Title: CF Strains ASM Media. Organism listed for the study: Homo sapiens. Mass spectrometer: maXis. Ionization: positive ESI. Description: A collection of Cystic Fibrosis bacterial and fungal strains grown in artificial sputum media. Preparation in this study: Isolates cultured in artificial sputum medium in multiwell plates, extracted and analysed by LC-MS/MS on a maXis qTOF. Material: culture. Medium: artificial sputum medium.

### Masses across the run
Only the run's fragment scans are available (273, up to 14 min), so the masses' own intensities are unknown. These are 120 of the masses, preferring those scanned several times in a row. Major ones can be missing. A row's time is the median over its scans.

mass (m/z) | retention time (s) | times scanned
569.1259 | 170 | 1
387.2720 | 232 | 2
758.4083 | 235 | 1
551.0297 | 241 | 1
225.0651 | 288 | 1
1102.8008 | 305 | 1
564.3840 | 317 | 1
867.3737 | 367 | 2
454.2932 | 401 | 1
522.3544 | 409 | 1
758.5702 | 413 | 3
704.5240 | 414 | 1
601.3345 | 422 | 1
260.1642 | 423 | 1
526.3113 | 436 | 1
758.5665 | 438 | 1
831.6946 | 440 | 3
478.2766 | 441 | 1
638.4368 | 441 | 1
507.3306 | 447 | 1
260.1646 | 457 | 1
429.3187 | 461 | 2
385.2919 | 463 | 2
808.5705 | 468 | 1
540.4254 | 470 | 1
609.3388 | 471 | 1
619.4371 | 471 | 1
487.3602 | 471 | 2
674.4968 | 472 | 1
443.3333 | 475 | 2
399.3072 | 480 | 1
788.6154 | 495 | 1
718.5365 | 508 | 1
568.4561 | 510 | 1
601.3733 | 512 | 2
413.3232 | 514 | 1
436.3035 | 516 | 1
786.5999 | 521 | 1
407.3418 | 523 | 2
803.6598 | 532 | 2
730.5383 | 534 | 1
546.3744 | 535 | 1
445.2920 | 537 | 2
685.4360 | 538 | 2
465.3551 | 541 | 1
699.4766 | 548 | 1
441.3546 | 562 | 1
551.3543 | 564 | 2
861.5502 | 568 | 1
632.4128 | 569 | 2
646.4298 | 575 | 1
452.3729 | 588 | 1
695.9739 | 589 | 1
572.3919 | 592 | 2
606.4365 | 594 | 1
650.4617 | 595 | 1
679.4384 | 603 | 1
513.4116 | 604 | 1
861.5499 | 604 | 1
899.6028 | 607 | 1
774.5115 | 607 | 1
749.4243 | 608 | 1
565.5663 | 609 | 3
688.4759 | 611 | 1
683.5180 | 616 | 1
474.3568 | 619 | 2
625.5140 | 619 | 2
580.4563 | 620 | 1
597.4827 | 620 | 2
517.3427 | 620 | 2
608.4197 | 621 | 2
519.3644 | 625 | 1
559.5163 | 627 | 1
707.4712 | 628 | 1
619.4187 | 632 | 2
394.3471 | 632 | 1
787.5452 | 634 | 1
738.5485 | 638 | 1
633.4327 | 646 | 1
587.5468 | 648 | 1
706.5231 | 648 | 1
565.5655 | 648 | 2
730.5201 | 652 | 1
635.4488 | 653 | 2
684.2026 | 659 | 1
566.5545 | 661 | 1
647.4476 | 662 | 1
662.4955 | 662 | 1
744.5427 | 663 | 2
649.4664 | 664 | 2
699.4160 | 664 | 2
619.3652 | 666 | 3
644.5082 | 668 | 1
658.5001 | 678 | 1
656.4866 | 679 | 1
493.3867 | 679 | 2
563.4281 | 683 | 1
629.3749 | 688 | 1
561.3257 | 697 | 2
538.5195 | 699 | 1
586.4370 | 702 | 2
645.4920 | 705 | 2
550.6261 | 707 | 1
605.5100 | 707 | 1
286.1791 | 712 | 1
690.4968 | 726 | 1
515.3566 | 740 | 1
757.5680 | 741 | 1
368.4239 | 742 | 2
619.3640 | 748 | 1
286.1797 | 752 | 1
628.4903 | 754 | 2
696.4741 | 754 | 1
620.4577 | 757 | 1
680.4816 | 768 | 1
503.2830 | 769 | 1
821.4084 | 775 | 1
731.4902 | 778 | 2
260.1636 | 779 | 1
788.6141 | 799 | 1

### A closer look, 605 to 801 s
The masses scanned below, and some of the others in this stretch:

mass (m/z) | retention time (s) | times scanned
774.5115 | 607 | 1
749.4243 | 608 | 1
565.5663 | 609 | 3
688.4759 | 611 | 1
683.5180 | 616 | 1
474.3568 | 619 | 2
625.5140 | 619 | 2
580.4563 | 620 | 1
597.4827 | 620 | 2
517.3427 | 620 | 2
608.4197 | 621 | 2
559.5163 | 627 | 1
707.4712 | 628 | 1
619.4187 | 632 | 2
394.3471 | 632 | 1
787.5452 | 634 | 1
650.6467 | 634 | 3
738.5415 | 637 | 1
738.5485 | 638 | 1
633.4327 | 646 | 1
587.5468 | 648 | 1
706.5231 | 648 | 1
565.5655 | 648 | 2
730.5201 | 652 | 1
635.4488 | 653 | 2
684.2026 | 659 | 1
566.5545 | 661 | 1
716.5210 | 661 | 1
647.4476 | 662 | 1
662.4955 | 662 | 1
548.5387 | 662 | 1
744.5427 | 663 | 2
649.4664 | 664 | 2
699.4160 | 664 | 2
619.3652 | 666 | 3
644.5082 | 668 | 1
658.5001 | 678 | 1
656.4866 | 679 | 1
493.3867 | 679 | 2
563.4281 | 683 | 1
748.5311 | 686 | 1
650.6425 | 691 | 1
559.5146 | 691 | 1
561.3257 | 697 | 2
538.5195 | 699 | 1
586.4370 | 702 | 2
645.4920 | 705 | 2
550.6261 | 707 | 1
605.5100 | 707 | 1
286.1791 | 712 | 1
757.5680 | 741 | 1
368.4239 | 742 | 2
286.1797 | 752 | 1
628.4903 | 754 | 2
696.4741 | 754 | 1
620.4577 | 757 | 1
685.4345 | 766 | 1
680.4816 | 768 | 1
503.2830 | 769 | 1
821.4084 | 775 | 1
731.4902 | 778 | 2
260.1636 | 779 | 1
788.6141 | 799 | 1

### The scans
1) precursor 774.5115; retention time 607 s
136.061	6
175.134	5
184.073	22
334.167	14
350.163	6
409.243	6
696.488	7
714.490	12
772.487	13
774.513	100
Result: Level 3: PC 36:8 | C44H72NO8P | [M+H]+. Only the total of carbons and double bonds is known.
Assigned peaks: 774.513 = C44H73NO8P+ precursor | 714.490 = C42H69NO6P+ | 334.167 = C18H24NO5+ | 184.073 = C5H15NO4P+ | 175.134 = C9H19O3+ | 136.061 = C4H10NO4+

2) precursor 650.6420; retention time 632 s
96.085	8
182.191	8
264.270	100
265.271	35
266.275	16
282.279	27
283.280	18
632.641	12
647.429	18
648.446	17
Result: ceramide; Cer 18:1;O2/24:0; C42H83NO3; [M+H]+. Double-bond positions are not determined.
Assigned peaks: 282.279 = C18H36NO+ | 264.270 = C18H34N+ | 182.191 = C12H24N+

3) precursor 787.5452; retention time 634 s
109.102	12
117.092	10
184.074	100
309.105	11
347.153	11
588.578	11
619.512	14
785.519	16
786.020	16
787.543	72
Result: Low-mass fragments fit 117.092 C6H13O2+, 109.102 C8H13+.

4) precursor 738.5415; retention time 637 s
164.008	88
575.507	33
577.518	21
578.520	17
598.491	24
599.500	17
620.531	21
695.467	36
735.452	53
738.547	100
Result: A weak lead: PC O-32:2, C40H78NO7P, [M+Na]+. This ion alone may not settle the call. Estimated probability 0.66.
Assigned peaks: 738.547 = C40H78NNaO7P+ precursor | 575.507 = C37H67O4+ | 164.008 = C2H8NNaO4P+

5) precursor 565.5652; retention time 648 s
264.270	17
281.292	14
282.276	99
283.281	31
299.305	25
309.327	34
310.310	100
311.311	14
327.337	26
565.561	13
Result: Tentative composition C36H73N2O2+. Estimated probability 0.58.
Ranked candidates for C36H72N2O2 [M+H]+: 0.29 N-[2-(hexadecanoylamino)ethyl]octadecanamide, CCCCCCCCCCCCCCCCCC(=O)NCCNC(=O)CCCCCCCCCCCCCCC | 0.07 N-[4-(hexadecanoylamino)butyl]hexadecanamide, CCCCCCCCCCCCCCCC(=O)NCCCCNC(=O)CCCCCCCCCCCCCCC | 0.64 not listed
Assigned peaks: 565.561 = C36H73N2O2+ precursor | 327.337 = C20H43N2O+ | 310.310 = C20H40NO+ | 309.327 = C20H41N2+ | 299.305 = C18H39N2O+ | 264.270 = C18H34N+

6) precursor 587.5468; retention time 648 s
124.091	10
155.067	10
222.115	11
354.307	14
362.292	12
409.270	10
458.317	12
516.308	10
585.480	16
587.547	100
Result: The ion is C36H72N2NaO2+. This ion alone may not settle the call.

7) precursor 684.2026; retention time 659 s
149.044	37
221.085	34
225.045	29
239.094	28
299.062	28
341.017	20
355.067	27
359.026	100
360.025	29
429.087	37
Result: Reads as siloxane background ion. This scan alone may not settle the call. Estimated probability 0.93.

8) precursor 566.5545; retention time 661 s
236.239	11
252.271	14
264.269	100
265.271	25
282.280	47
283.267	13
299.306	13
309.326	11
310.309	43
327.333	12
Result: A weak lead: Cer 36:1;O2, C36H71NO3, [M+H]+. Estimated probability 0.55.
Assigned peaks: 310.309 = C20H40NO+ | 282.280 = C18H36NO+ | 264.269 = C18H34N+ | 236.239 = C16H30N+

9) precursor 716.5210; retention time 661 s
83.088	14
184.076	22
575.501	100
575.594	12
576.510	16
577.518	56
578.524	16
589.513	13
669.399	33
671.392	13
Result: Tentative composition C39H75NO8P+. Estimated probability 0.84. Class: Glycerophospholipids.
Assigned peaks: 577.518 = C37H69O4+ | 576.510 = C33H71NO4P+ | 575.501 = C37H67O4+ | 184.076 = C12H10NO+

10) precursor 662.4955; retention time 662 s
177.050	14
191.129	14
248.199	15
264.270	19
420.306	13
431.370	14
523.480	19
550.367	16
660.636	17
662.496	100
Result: Tentative composition C37H69NNaO7+. This ion alone may not settle the call.

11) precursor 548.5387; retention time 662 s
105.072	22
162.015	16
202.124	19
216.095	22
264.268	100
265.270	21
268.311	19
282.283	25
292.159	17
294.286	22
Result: Tentative composition C36H70NO2+. Some main peaks are unassigned, so the spectrum may be mixed.

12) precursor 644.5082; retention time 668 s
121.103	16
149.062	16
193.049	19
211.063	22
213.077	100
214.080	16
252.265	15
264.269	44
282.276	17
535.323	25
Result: Lipid: HexCer 18:1;O2/12:0 (C36H69NO8, [M+H]+). Double-bond positions are not determined.
Assigned peaks: 264.269 = C18H34N+ | 213.077 = C10H13O5+ | 193.049 = C10H9O4+

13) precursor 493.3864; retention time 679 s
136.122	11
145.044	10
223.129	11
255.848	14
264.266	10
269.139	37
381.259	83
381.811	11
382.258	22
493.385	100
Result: Tentative composition C28H54NaO5+. This scan alone may not settle the call.

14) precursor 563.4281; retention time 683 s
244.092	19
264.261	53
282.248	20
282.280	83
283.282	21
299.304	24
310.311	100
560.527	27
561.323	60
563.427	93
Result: Tentative composition C29H59N2O8+. This scan alone may not settle the call.

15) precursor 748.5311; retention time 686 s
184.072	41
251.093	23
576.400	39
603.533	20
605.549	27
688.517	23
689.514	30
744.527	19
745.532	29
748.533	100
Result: The ion is best explained as C43H75NO7P+.
Assigned peaks: 748.533 = C43H75NO7P+ precursor | 605.549 = C39H73O4+ | 603.533 = C39H71O4+ | 576.400 = C30H59NO7P+ | 184.072 = C5H15NO4P+

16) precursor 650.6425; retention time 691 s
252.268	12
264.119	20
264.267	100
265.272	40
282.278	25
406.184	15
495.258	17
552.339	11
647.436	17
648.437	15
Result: Level 3: Cer 18:1;O2/24:0 | C42H83NO3 | [M+H]+.
Assigned peaks: 282.278 = C18H36NO+ | 264.267 = C18H34N+ | 252.268 = C17H34N+

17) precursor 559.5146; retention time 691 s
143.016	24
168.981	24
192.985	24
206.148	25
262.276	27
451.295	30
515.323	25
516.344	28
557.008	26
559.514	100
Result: Tentative composition C34H68N2NaO2+. This ion alone may not settle the call. Some main peaks are unassigned, so the spectrum may be mixed.

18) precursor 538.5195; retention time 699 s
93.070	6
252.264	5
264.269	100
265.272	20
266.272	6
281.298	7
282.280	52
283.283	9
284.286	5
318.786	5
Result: Lipid: Cer 18:1;O2/16:0 (C34H67NO3, [M+H]+). Double-bond positions are not determined.
Assigned peaks: 282.280 = C18H36NO+ | 264.269 = C18H34N+ | 93.070 = C7H9+

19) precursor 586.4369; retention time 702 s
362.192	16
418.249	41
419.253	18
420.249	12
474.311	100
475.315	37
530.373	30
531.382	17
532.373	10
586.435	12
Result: Tentative composition C38H56N3O2+. Estimated probability 0.58.
Assigned peaks: 586.435 = C38H56N3O2+ precursor | 530.373 = C34H48N3O2+ | 474.311 = C30H40N3O2+ | 418.249 = C26H32N3O2+

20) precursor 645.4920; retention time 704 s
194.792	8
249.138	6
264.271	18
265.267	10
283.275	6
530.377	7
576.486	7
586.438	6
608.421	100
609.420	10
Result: Tentative composition C35H70N2O6P+. This scan alone may not settle the call. Some main peaks are unassigned, so the spectrum may be mixed.

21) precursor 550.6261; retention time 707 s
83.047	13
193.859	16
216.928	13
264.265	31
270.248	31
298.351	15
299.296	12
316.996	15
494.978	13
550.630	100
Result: Tentative composition C38H80N+. This scan alone may not settle the call. Some main peaks are unassigned, so the spectrum may be mixed.

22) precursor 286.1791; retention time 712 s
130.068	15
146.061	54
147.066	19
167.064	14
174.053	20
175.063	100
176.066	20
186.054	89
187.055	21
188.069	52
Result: The ion is C18H24NO2+. This scan alone may not settle the call. Estimated probability 0.95.
Ranked candidates for C18H23NO2 [M+H]+: 0.13 1-hydroxy-2-(non-1-en-1-yl)quinolin-4-one, CCCCCCCC=Cc1cc(=O)c2ccccc2n1O | 0.03 1-hydroxy-2-[(E)-non-2-enyl]quinolin-4-one, CCCCCCC=CCc1cc(=O)c2ccccc2n1O | 0.84 not listed
Assigned peaks: 186.054 = C11H8NO2+ | 146.061 = C9H8NO+

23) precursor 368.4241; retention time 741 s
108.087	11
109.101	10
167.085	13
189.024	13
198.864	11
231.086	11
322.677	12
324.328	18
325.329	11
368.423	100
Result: Tentative composition C25H54N+. This scan alone may not settle the call.

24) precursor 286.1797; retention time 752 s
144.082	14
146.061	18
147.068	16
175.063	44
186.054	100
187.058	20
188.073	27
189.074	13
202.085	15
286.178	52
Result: Ion C18H24NO2+, likely [M+H]+ of C18H23NO2; structure open. Estimated probability 0.90. Class: Quinolines and derivatives. This scan alone may not settle the call.
Ranked candidates for C18H23NO2 [M+H]+: 0.28 1-hydroxy-2-(non-1-en-1-yl)quinolin-4-one, CCCCCCCC=Cc1cc(=O)c2ccccc2n1O | 0.10 CCCCCCCC=Cc1[nH]c2ccccc2c(=O)c1O (in silico) | 0.62 not listed
Assigned peaks: 286.178 = C18H24NO2+ precursor | 202.085 = C12H12NO2+ | 186.054 = C11H8NO2+ | 146.061 = C9H8NO+

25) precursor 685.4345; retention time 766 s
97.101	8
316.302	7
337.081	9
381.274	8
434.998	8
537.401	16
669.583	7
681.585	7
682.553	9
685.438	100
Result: The ion is C42H63NaO4P+. This ion alone may not settle the call.

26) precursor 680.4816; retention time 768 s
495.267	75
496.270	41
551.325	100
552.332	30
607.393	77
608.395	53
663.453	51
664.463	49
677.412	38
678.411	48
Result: [M+NH4]+ of C42H63O4P, probably Tris(2,4-di-tert-butylphenyl)phosphate, CC(C)(C)c1ccc(OP(=O)(Oc2ccc(C(C)(C)C)cc2C(C)(C)C)Oc2ccc(C(C)(C)C)cc2C(C)(C)C)c(C(C)(C)C)c1. Estimated probability 0.79. Class: Organic phosphoric acids and derivatives.
Ranked candidates for C42H63O4P [M+NH4]+: 0.79 Tris(2,4-di-tert-butylphenyl)phosphate, CC(C)(C)c1ccc(OP(=O)(Oc2ccc(C(C)(C)C)cc2C(C)(C)C)Oc2ccc(C(C)(C)C)cc2C(C)(C)C)c(C(C)(C)C)c1 | 0.21 not listed
Assigned peaks: 663.453 = C42H64O4P+ | 607.393 = C38H56O4P+ | 551.325 = C34H48O4P+ | 495.267 = C30H40O4P+

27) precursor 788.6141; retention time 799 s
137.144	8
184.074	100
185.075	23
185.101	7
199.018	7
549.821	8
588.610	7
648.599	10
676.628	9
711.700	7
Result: Lipid: PC 36:1 (C44H86NO8P, [M+H]+).
Assigned peaks: 676.628 = C43H82NO4+ | 588.610 = C40H78NO+

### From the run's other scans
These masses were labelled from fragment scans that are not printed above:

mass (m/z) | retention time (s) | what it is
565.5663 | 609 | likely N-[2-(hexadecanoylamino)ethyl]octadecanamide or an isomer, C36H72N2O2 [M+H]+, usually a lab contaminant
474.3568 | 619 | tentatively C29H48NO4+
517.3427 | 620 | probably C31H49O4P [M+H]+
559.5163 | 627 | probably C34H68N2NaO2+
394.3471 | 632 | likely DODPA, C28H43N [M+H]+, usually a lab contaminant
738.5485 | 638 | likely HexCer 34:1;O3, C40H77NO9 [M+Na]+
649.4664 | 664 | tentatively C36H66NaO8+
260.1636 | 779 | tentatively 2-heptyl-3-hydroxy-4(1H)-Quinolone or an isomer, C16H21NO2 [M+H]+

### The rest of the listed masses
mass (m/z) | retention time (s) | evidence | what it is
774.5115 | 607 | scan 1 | PC 36:8, C44H72NO8P [M+H]+
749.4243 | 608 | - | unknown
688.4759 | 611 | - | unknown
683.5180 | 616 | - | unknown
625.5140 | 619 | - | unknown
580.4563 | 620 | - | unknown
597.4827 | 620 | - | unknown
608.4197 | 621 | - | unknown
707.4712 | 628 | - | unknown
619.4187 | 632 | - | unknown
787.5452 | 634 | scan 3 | unknown
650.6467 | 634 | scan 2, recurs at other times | Cer 18:1;O2/24:0, C42H83NO3 [M+H]+ (perhaps background, or a peak's tail)
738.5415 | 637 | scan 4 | tentatively PC O-32:2, C40H78NO7P [M+Na]+
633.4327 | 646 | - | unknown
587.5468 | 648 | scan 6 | probably C36H72N2NaO2+
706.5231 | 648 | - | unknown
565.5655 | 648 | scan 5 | tentatively C36H73N2O2+
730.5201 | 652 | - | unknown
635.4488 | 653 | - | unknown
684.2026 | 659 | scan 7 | probably a siloxane background ion
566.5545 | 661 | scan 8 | tentatively Cer 36:1;O2, C36H71NO3 [M+H]+
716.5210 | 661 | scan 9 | tentatively C39H75NO8P+
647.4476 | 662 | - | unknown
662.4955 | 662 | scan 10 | tentatively C37H69NNaO7+
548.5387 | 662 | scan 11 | tentatively C36H70NO2+ (the spectrum may be mixed)
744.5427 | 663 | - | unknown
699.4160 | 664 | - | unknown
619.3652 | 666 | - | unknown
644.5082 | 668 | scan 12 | HexCer 18:1;O2/12:0, C36H69NO8 [M+H]+
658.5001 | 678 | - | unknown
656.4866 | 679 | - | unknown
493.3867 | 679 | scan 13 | tentatively C28H54NaO5+
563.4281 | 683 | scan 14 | tentatively C29H59N2O8+
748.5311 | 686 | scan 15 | C43H75NO7P+
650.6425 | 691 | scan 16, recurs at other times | Cer 18:1;O2/24:0, C42H83NO3 [M+H]+ (perhaps background, or a peak's tail)
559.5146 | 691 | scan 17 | tentatively C34H68N2NaO2+ (the spectrum may be mixed)
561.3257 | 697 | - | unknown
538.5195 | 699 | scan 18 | Cer 18:1;O2/16:0, C34H67NO3 [M+H]+
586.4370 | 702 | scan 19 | tentatively C38H56N3O2+
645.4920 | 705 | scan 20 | tentatively C35H70N2O6P+ (the spectrum may be mixed)
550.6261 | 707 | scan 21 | tentatively C38H80N+ (the spectrum may be mixed)
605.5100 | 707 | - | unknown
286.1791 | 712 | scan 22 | probably C18H24NO2+
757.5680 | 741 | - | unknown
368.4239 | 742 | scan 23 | tentatively C25H54N+
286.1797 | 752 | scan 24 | probably C18H23NO2 [M+H]+
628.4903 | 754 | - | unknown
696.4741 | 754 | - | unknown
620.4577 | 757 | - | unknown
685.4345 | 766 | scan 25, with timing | probably [M+Na]+ of the molecule that gives 680.4816 (likely Tris(2,4-di-tert-butylphenyl)phosphate), usually a lab contaminant
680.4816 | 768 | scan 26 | likely Tris(2,4-di-tert-butylphenyl)phosphate, C42H63O4P [M+NH4]+, usually a lab contaminant
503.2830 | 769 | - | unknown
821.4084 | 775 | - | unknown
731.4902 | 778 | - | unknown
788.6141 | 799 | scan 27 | PC 36:1, C44H86NO8P [M+H]+

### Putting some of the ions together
- At 768 s, 2 masses probably come from one molecule, likely Tris(2,4-di-tert-butylphenyl)phosphate (C42H63O4P), usually a lab contaminant: 680.4816 [M+NH4]+ and 685.4345 [M+Na]+.